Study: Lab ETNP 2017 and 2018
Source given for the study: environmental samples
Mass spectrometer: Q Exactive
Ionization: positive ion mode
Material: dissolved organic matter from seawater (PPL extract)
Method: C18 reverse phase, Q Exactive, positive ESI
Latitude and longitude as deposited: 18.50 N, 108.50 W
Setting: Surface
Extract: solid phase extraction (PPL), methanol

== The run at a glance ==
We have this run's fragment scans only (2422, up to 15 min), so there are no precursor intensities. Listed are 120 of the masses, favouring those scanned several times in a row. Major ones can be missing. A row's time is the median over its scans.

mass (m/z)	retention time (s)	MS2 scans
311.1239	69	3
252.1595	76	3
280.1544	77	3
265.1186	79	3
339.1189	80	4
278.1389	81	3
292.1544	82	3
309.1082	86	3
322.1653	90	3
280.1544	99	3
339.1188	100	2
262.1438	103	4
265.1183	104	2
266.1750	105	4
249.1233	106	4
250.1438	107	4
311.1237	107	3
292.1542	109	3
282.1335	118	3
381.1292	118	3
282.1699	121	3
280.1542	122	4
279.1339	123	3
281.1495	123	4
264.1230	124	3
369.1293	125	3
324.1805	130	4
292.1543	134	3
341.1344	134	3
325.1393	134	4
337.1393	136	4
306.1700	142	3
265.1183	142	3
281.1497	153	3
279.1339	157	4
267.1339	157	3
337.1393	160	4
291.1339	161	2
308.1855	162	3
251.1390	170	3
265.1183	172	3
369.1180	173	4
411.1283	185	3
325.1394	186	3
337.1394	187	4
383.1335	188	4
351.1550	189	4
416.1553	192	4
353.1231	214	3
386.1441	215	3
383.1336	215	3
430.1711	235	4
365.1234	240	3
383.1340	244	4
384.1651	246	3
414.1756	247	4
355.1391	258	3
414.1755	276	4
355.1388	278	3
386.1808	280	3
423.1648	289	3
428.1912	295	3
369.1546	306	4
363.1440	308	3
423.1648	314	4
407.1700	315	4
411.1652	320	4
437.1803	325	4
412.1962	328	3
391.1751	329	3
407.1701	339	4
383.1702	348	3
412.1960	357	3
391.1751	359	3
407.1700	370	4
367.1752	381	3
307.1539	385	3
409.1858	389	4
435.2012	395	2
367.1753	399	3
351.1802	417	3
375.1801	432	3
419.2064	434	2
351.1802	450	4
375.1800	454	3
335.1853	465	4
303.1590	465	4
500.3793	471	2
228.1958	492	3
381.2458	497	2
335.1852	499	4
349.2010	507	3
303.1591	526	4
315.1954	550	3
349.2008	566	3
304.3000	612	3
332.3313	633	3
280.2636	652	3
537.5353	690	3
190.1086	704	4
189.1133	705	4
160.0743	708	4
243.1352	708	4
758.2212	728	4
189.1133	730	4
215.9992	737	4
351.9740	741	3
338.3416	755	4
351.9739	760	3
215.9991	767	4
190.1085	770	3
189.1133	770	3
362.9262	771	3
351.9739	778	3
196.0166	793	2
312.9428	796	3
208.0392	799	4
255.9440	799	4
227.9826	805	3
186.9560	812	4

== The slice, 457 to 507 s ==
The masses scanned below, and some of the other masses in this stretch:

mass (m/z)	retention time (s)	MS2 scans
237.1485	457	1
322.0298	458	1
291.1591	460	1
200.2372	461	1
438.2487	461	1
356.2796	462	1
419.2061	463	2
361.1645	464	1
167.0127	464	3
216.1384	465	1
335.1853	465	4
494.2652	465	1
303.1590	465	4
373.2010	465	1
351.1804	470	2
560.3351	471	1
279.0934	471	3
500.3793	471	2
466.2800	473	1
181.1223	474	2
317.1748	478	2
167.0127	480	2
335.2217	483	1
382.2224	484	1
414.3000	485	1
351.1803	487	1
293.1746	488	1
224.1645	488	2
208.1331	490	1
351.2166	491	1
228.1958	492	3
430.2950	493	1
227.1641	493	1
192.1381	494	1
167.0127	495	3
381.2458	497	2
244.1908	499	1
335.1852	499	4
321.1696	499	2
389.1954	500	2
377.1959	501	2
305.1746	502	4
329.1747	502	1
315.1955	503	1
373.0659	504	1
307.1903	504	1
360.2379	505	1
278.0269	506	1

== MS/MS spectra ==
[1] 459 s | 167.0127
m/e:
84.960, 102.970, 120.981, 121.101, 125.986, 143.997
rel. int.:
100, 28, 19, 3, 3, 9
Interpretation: Reads as inorganic or metal-containing ion. Confidence 0.80.

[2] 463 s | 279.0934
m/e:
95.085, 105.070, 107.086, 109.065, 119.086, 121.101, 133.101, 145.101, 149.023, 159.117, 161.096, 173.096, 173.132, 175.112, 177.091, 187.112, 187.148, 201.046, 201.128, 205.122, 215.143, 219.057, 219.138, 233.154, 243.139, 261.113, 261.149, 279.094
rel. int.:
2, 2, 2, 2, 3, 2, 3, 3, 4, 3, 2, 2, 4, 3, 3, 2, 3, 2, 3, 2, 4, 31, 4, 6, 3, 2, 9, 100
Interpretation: The ion is C18H16OP+.

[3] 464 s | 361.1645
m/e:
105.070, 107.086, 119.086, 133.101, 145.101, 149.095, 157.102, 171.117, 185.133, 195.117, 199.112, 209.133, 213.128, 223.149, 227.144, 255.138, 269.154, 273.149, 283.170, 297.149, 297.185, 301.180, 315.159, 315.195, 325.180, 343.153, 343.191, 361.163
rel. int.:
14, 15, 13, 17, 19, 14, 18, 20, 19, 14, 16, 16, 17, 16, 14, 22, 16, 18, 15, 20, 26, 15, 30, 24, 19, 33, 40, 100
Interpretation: C20H25O6+; most likely C20H24O6 as [M+H]+. No structure assigned. Confidence 0.83.
Fragment ions:
- 105.070 = C8H9+
- 107.086 = C8H11+
- 119.086 = C9H11+
- 133.101 = C10H13+
- 157.102 = C12H13+
- 171.117 = C13H15+
- 185.133 = C14H17+
- 195.117 = C15H15+
- 199.112 = C14H15O+
- 209.133 = C16H17+
- 213.128 = C15H17O+
- 227.144 = C16H19O+
- 255.138 = C17H19O2+
- 269.154 = C18H21O2+ (C2H4O4 lost)
- 273.149 = C17H21O3+ (C3H4O3 lost)
- 283.170 = C19H23O2+ (CH2O4 lost)
- 297.149 = C19H21O3+ (CH2O2 + H2O lost)
- 315.159 = C19H23O4+ (CH2O2 lost)
- 343.153 = C20H23O5+ (H2O lost)
- 361.163 = C20H25O6+ (precursor)

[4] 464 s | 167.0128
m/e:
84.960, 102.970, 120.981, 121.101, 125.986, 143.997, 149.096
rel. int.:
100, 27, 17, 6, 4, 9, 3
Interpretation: Reads as inorganic or metal-containing ion. Confidence 0.80.

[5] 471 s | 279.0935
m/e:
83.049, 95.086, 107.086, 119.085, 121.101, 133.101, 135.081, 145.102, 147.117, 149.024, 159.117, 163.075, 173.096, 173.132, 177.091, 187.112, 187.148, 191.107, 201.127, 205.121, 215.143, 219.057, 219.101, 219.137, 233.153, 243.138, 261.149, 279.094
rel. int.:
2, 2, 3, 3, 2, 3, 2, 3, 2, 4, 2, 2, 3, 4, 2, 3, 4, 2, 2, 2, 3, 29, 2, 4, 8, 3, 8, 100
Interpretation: The ion is C18H16OP+.

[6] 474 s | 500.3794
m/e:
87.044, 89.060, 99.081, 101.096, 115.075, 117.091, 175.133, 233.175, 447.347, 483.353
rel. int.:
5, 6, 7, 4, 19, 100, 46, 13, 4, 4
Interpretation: Likely PPG (8), CC(O)COC(C)COC(C)COC(C)COC(C)COC(C)COC(C)COC(C)CO (C24H50O9, [M+NH4]+). Confidence 0.76.
Fragment ions:
- 87.044 = C4H7O2+
- 89.060 = C4H9O2+ (piece *COC(C)CO)
- 99.081 = C6H11O+
- 101.096 = C6H13O+
- 115.075 = C6H11O2+
- 117.091 = C6H13O2+
- 175.133 = C9H19O3+
- 233.175 = C12H25O4+
- 483.353 = C24H51O9+ (NH3 lost)
Possible structures for C24H50O9 [M+NH4]+ (probability):
- PPG (8), CC(O)COC(C)COC(C)COC(C)COC(C)COC(C)COC(C)COC(C)CO (0.76)
- OCCCOCCCOCCCOCCCOCCCOCCCOCCCOCCCO (0.05)
- CC(O)COC(C)COC(C)COC(C)COCC(C)OCC(C)OCC(C)OCC(C)O (0.04)
- not listed (0.15)

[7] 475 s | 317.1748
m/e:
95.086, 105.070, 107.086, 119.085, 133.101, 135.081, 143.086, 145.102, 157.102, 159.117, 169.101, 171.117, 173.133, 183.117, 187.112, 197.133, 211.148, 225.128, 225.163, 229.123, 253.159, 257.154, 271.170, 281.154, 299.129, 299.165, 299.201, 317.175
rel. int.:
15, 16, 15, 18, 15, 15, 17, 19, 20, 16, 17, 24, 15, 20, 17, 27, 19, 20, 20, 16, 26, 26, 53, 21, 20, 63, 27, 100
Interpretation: C19H25O4+; most likely C19H24O4 as [M+H]+. No structure assigned. Confidence 0.75.
Fragment ions:
- 95.086 = C7H11+
- 105.070 = C8H9+
- 107.086 = C8H11+
- 119.085 = C9H11+
- 133.101 = C10H13+
- 135.081 = C9H11O+
- 143.086 = C11H11+
- 157.102 = C12H13+
- 159.117 = C12H15+
- 169.101 = C13H13+
- 171.117 = C13H15+
- 173.133 = C13H17+
- 183.117 = C14H15+
- 187.112 = C13H15O+
- 197.133 = C15H17+
- 211.148 = C16H19+
- 225.128 = C16H17O+ (C3H8O3 lost)
- 225.163 = C17H21+ (C2H4O4 lost)
- 253.159 = C18H21O+ (CH2O2 + H2O lost)
- 257.154 = C17H21O2+ (C2H4O2 lost)
- 271.170 = C18H23O2+ (CH2O2 lost)
- 281.154 = C19H21O2+ (2 H2O lost)
- 299.165 = C19H23O3+ (H2O lost)
- 317.175 = C19H25O4+ (precursor)

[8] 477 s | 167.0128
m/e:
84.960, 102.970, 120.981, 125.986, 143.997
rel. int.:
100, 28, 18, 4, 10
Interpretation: Reads as inorganic or metal-containing ion. Confidence 0.80.

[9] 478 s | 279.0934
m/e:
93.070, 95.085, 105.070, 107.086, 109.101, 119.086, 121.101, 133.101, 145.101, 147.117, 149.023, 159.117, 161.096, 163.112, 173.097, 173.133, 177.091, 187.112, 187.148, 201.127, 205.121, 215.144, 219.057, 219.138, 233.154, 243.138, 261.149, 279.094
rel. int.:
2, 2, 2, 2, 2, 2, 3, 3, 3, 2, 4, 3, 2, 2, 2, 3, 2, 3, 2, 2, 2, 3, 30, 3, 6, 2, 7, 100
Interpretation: The ion is C18H16OP+.

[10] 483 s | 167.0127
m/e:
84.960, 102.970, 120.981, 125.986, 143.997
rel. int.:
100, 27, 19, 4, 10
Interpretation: Reads as inorganic or metal-containing ion. Confidence 0.80.

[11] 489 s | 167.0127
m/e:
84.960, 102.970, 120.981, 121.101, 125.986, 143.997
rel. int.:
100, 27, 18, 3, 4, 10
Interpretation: Reads as inorganic or metal-containing ion. Confidence 0.80.

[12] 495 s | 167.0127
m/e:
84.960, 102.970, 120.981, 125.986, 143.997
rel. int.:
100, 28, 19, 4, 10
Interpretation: Reads as inorganic or metal-containing ion. Confidence 0.80.

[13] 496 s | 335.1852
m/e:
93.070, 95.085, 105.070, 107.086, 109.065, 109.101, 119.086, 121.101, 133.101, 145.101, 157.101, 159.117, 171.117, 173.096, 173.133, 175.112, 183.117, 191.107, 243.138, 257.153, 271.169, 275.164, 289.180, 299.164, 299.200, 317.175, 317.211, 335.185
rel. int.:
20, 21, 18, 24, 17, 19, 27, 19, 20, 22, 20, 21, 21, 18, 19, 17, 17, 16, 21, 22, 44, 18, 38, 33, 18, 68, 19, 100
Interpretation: The ion is C19H27O5+. Confidence 1.00.
Fragment ions:
- 93.070 = C7H9+
- 95.085 = C7H11+
- 105.070 = C8H9+
- 107.086 = C8H11+
- 109.065 = C7H9O+
- 109.101 = C8H13+
- 119.086 = C9H11+
- 121.101 = C9H13+
- 133.101 = C10H13+
- 157.101 = C12H13+
- 159.117 = C12H15+
- 171.117 = C13H15+
- 173.096 = C12H13O+
- 173.133 = C13H17+
- 175.112 = C12H15O+
- 183.117 = C14H15+
- 191.107 = C12H15O2+
- 243.138 = C16H19O2+ (C3H8O3 lost)
- 257.153 = C17H21O2+ (C2H6O3 lost)
- 271.169 = C18H23O2+ (CH2O2 + H2O lost)
- 275.164 = C17H23O3+ (C2H4O2 lost)
- 289.180 = C18H25O3+ (CH2O2 lost)
- 299.164 = C19H23O3+ (2 H2O lost)
- 317.175 = C19H25O4+ (H2O lost)
- 335.185 = C19H27O5+ (precursor)

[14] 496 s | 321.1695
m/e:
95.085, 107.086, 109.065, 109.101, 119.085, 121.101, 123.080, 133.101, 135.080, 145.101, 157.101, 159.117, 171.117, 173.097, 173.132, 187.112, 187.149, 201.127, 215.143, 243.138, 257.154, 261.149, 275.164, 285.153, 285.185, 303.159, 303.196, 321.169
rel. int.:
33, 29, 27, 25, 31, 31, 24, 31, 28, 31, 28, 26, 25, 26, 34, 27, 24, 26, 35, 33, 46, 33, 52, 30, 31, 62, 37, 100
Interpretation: C18H25O5+; most likely C18H24O5 as [M+H]+. No structure assigned. Confidence 0.90.
Fragment ions:
- 95.085 = C7H11+
- 107.086 = C8H11+
- 109.065 = C7H9O+
- 109.101 = C8H13+
- 119.085 = C9H11+
- 121.101 = C9H13+
- 123.080 = C8H11O+
- 133.101 = C10H13+
- 135.080 = C9H11O+
- 157.101 = C12H13+
- 159.117 = C12H15+
- 171.117 = C13H15+
- 173.097 = C12H13O+
- 173.132 = C13H17+
- 187.112 = C13H15O+
- 187.149 = C14H19+
- 201.127 = C14H17O+
- 215.143 = C15H19O+
- 243.138 = C16H19O2+ (C2H6O3 lost)
- 257.154 = C17H21O2+ (CH2O2 + H2O lost)
- 261.149 = C16H21O3+ (C2H4O2 lost)
- 275.164 = C17H23O3+ (CH2O2 lost)
- 303.159 = C18H23O4+ (H2O lost)
- 321.169 = C18H25O5+ (precursor)

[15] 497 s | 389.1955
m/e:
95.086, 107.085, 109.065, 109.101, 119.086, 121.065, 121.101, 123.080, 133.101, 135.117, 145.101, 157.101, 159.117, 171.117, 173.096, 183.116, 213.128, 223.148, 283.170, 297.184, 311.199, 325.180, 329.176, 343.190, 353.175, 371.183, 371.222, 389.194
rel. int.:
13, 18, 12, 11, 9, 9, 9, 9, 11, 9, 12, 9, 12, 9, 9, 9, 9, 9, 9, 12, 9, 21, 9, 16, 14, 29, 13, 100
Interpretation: The ion is C22H29O6+. Confidence 0.98.
Fragment ions:
- 95.086 = C7H11+
- 107.085 = C8H11+
- 109.065 = C7H9O+
- 109.101 = C8H13+
- 119.086 = C9H11+
- 121.065 = C8H9O+
- 121.101 = C9H13+
- 123.080 = C8H11O+
- 133.101 = C10H13+
- 135.117 = C10H15+
- 157.101 = C12H13+
- 159.117 = C12H15+
- 171.117 = C13H15+
- 173.096 = C12H13O+
- 183.116 = C14H15+
- 213.128 = C15H17O+
- 223.148 = C17H19+
- 283.170 = C19H23O2+
- 297.184 = C20H25O2+ (C2H4O4 lost)
- 325.180 = C21H25O3+ (CH2O2 + H2O lost)
- 329.176 = C20H25O4+ (C2H4O2 lost)
- 343.190 = C21H27O4+ (CH2O2 lost)
- 353.175 = C22H25O4+ (2 H2O lost)
- 389.194 = C22H29O6+ (precursor)

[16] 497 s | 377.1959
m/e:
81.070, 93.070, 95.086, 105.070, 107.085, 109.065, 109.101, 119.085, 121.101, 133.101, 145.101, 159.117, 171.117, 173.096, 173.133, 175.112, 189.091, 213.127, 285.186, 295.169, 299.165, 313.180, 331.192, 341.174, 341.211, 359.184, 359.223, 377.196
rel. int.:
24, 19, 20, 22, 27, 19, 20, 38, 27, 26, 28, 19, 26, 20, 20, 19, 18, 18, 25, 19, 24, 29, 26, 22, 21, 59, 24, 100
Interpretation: C21H29O6+; most likely C21H28O6 as [M+H]+. No structure assigned. Confidence 0.86.
Fragment ions:
- 81.070 = C6H9+
- 93.070 = C7H9+
- 95.086 = C7H11+
- 105.070 = C8H9+
- 107.085 = C8H11+
- 109.065 = C7H9O+
- 109.101 = C8H13+
- 119.085 = C9H11+
- 121.101 = C9H13+
- 133.101 = C10H13+
- 159.117 = C12H15+
- 171.117 = C13H15+
- 173.096 = C12H13O+
- 173.133 = C13H17+
- 175.112 = C12H15O+
- 189.091 = C12H13O2+
- 213.127 = C15H17O+
- 295.169 = C20H23O2+
- 299.165 = C19H23O3+ (C2H6O3 lost)
- 313.180 = C20H25O3+ (CH2O2 + H2O lost)
- 331.192 = C20H27O4+ (CH2O2 lost)
- 341.174 = C21H25O4+ (2 H2O lost)
- 359.184 = C21H27O5+ (H2O lost)
- 377.196 = C21H29O6+ (precursor)

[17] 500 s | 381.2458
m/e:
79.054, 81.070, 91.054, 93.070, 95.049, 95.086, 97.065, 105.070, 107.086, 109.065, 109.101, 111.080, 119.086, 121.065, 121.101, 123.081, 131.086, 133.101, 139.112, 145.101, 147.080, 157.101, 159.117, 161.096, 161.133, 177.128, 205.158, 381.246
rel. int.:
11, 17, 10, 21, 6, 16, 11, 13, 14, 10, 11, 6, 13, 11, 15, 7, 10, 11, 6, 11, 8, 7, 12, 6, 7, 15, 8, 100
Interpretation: Candidate ion formulas, none certain: C22H37O3S+, score 0.58. If C22H37O3S+: fragment formulas: 205.158 C14H21O+, 177.128 C12H17O+, 161.133 C12H17+, 161.096 C11H13O+, 159.117 C12H15+, 157.101 C12H13+, 147.080 C10H11O+, 139.112 C9H15O+, 133.101 C10H13+, 131.086 C10H11+, 123.081 C8H11O+, 121.101 C9H13+, 121.065 C8H9O+, 119.086 C9H11+, 111.080 C7H11O+, 109.101 C8H13+, 109.065 C7H9O+, 107.086 C8H11+, 105.070 C8H9+, 97.065 C6H9O+, 95.086 C7H11+, 95.049 C6H7O+, 93.070 C7H9+, 91.054 C7H7+, 81.070 C6H9+, 79.054 C6H7+.

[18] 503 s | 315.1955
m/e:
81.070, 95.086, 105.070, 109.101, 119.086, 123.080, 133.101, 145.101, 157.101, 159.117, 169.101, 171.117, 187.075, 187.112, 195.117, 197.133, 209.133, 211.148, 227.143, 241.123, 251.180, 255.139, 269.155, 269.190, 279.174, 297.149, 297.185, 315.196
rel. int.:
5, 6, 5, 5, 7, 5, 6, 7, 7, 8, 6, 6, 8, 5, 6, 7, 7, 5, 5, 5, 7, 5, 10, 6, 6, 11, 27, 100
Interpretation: The ion is C20H27O3+. Confidence 1.00.
Fragment ions:
- 81.070 = C6H9+
- 95.086 = C7H11+
- 105.070 = C8H9+
- 109.101 = C8H13+
- 119.086 = C9H11+
- 123.080 = C8H11O+
- 133.101 = C10H13+
- 157.101 = C12H13+
- 159.117 = C12H15+
- 169.101 = C13H13+
- 171.117 = C13H15+
- 187.075 = C12H11O2+
- 187.112 = C13H15O+
- 195.117 = C15H15+
- 197.133 = C15H17+
- 209.133 = C16H17+
- 211.148 = C16H19+
- 227.143 = C16H19O+ (C4H8O2 lost)
- 241.123 = C16H17O2+ (C4H10O lost)
- 251.180 = C19H23+ (CH2O2 + H2O lost)
- 255.139 = C17H19O2+ (C3H8O lost)
- 269.190 = C19H25O+ (CH2O2 lost)
- 279.174 = C20H23O+ (2 H2O lost)
- 297.185 = C20H25O2+ (H2O lost)
- 315.196 = C20H27O3+ (precursor)

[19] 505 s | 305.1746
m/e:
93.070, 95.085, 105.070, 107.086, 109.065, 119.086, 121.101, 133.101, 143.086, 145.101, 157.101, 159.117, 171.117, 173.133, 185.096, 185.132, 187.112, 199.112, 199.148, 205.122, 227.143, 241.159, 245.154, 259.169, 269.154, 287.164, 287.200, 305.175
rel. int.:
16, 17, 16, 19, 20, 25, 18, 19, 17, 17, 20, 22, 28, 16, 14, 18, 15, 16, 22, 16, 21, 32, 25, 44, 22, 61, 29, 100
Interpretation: The ion is C18H25O4+. Confidence 1.00.
Fragment ions:
- 93.070 = C7H9+
- 95.085 = C7H11+
- 105.070 = C8H9+
- 107.086 = C8H11+
- 109.065 = C7H9O+
- 119.086 = C9H11+
- 121.101 = C9H13+
- 133.101 = C10H13+
- 143.086 = C11H11+
- 157.101 = C12H13+
- 159.117 = C12H15+
- 171.117 = C13H15+
- 173.133 = C13H17+
- 185.096 = C13H13O+
- 185.132 = C14H17+
- 187.112 = C13H15O+
- 199.112 = C14H15O+
- 199.148 = C15H19+
- 205.122 = C13H17O2+
- 227.143 = C16H19O+ (C2H6O3 lost)
- 241.159 = C17H21O+ (CH2O2 + H2O lost)
- 245.154 = C16H21O2+ (C2H4O2 lost)
- 259.169 = C17H23O2+ (CH2O2 lost)
- 269.154 = C18H21O2+ (2 H2O lost)
- 287.164 = C18H23O3+ (H2O lost)
- 305.175 = C18H25O4+ (precursor)
Possible structures for C18H24O4 [M+H]+ (probability):
- C=C1CCC(C2CC(=O)OC2=O)C(=O)CCC2C1CC2(C)C (0.07)
- Tanzawaic acid F, CC1C=CC2CC(C(=O)O)CC(C)C2C1C=CC=CC(=O)O (0.04)
- not listed (0.89)

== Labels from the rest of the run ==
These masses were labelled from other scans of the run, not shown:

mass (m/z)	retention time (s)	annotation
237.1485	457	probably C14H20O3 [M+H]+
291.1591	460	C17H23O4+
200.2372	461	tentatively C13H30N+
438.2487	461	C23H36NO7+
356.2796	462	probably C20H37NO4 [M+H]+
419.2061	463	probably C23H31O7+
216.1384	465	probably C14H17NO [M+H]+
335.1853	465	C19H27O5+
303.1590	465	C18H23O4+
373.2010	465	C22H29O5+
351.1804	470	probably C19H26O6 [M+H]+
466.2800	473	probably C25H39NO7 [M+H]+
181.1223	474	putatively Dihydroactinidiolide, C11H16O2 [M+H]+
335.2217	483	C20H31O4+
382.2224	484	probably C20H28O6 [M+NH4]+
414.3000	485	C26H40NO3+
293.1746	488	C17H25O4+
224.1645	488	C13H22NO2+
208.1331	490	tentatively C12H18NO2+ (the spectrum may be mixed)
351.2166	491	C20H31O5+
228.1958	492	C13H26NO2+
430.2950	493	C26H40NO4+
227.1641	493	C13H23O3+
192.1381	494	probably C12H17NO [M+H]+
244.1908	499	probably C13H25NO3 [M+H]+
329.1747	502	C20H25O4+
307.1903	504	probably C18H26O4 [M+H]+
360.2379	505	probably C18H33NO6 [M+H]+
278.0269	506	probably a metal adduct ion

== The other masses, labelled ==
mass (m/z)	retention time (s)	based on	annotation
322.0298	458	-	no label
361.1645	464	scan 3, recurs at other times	probably C20H24O6 [M+H]+ (perhaps background, or a peak's tail)
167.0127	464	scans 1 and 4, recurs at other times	probably an inorganic or metal-containing ion (perhaps background, or a peak's tail)
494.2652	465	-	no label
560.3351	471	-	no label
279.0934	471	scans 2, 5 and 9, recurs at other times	probably C18H16OP+ (perhaps background, or a peak's tail)
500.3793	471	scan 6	likely PPG (8), C24H50O9 [M+NH4]+, usually a lab contaminant
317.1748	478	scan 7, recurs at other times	probably C19H24O4 [M+H]+ (perhaps background, or a peak's tail)
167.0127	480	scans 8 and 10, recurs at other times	probably an inorganic or metal-containing ion (perhaps background, or a peak's tail)
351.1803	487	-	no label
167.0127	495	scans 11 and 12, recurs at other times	probably an inorganic or metal-containing ion (perhaps background, or a peak's tail)
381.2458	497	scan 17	no label
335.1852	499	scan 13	C19H27O5+
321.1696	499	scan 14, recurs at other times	probably C18H24O5 [M+H]+ (perhaps background, or a peak's tail)
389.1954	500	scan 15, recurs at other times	C22H29O6+ (perhaps background, or a peak's tail)
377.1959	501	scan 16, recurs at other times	probably C21H28O6 [M+H]+ (perhaps background, or a peak's tail)
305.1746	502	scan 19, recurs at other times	C18H25O4+ (perhaps background, or a peak's tail)
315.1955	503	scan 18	C20H27O3+
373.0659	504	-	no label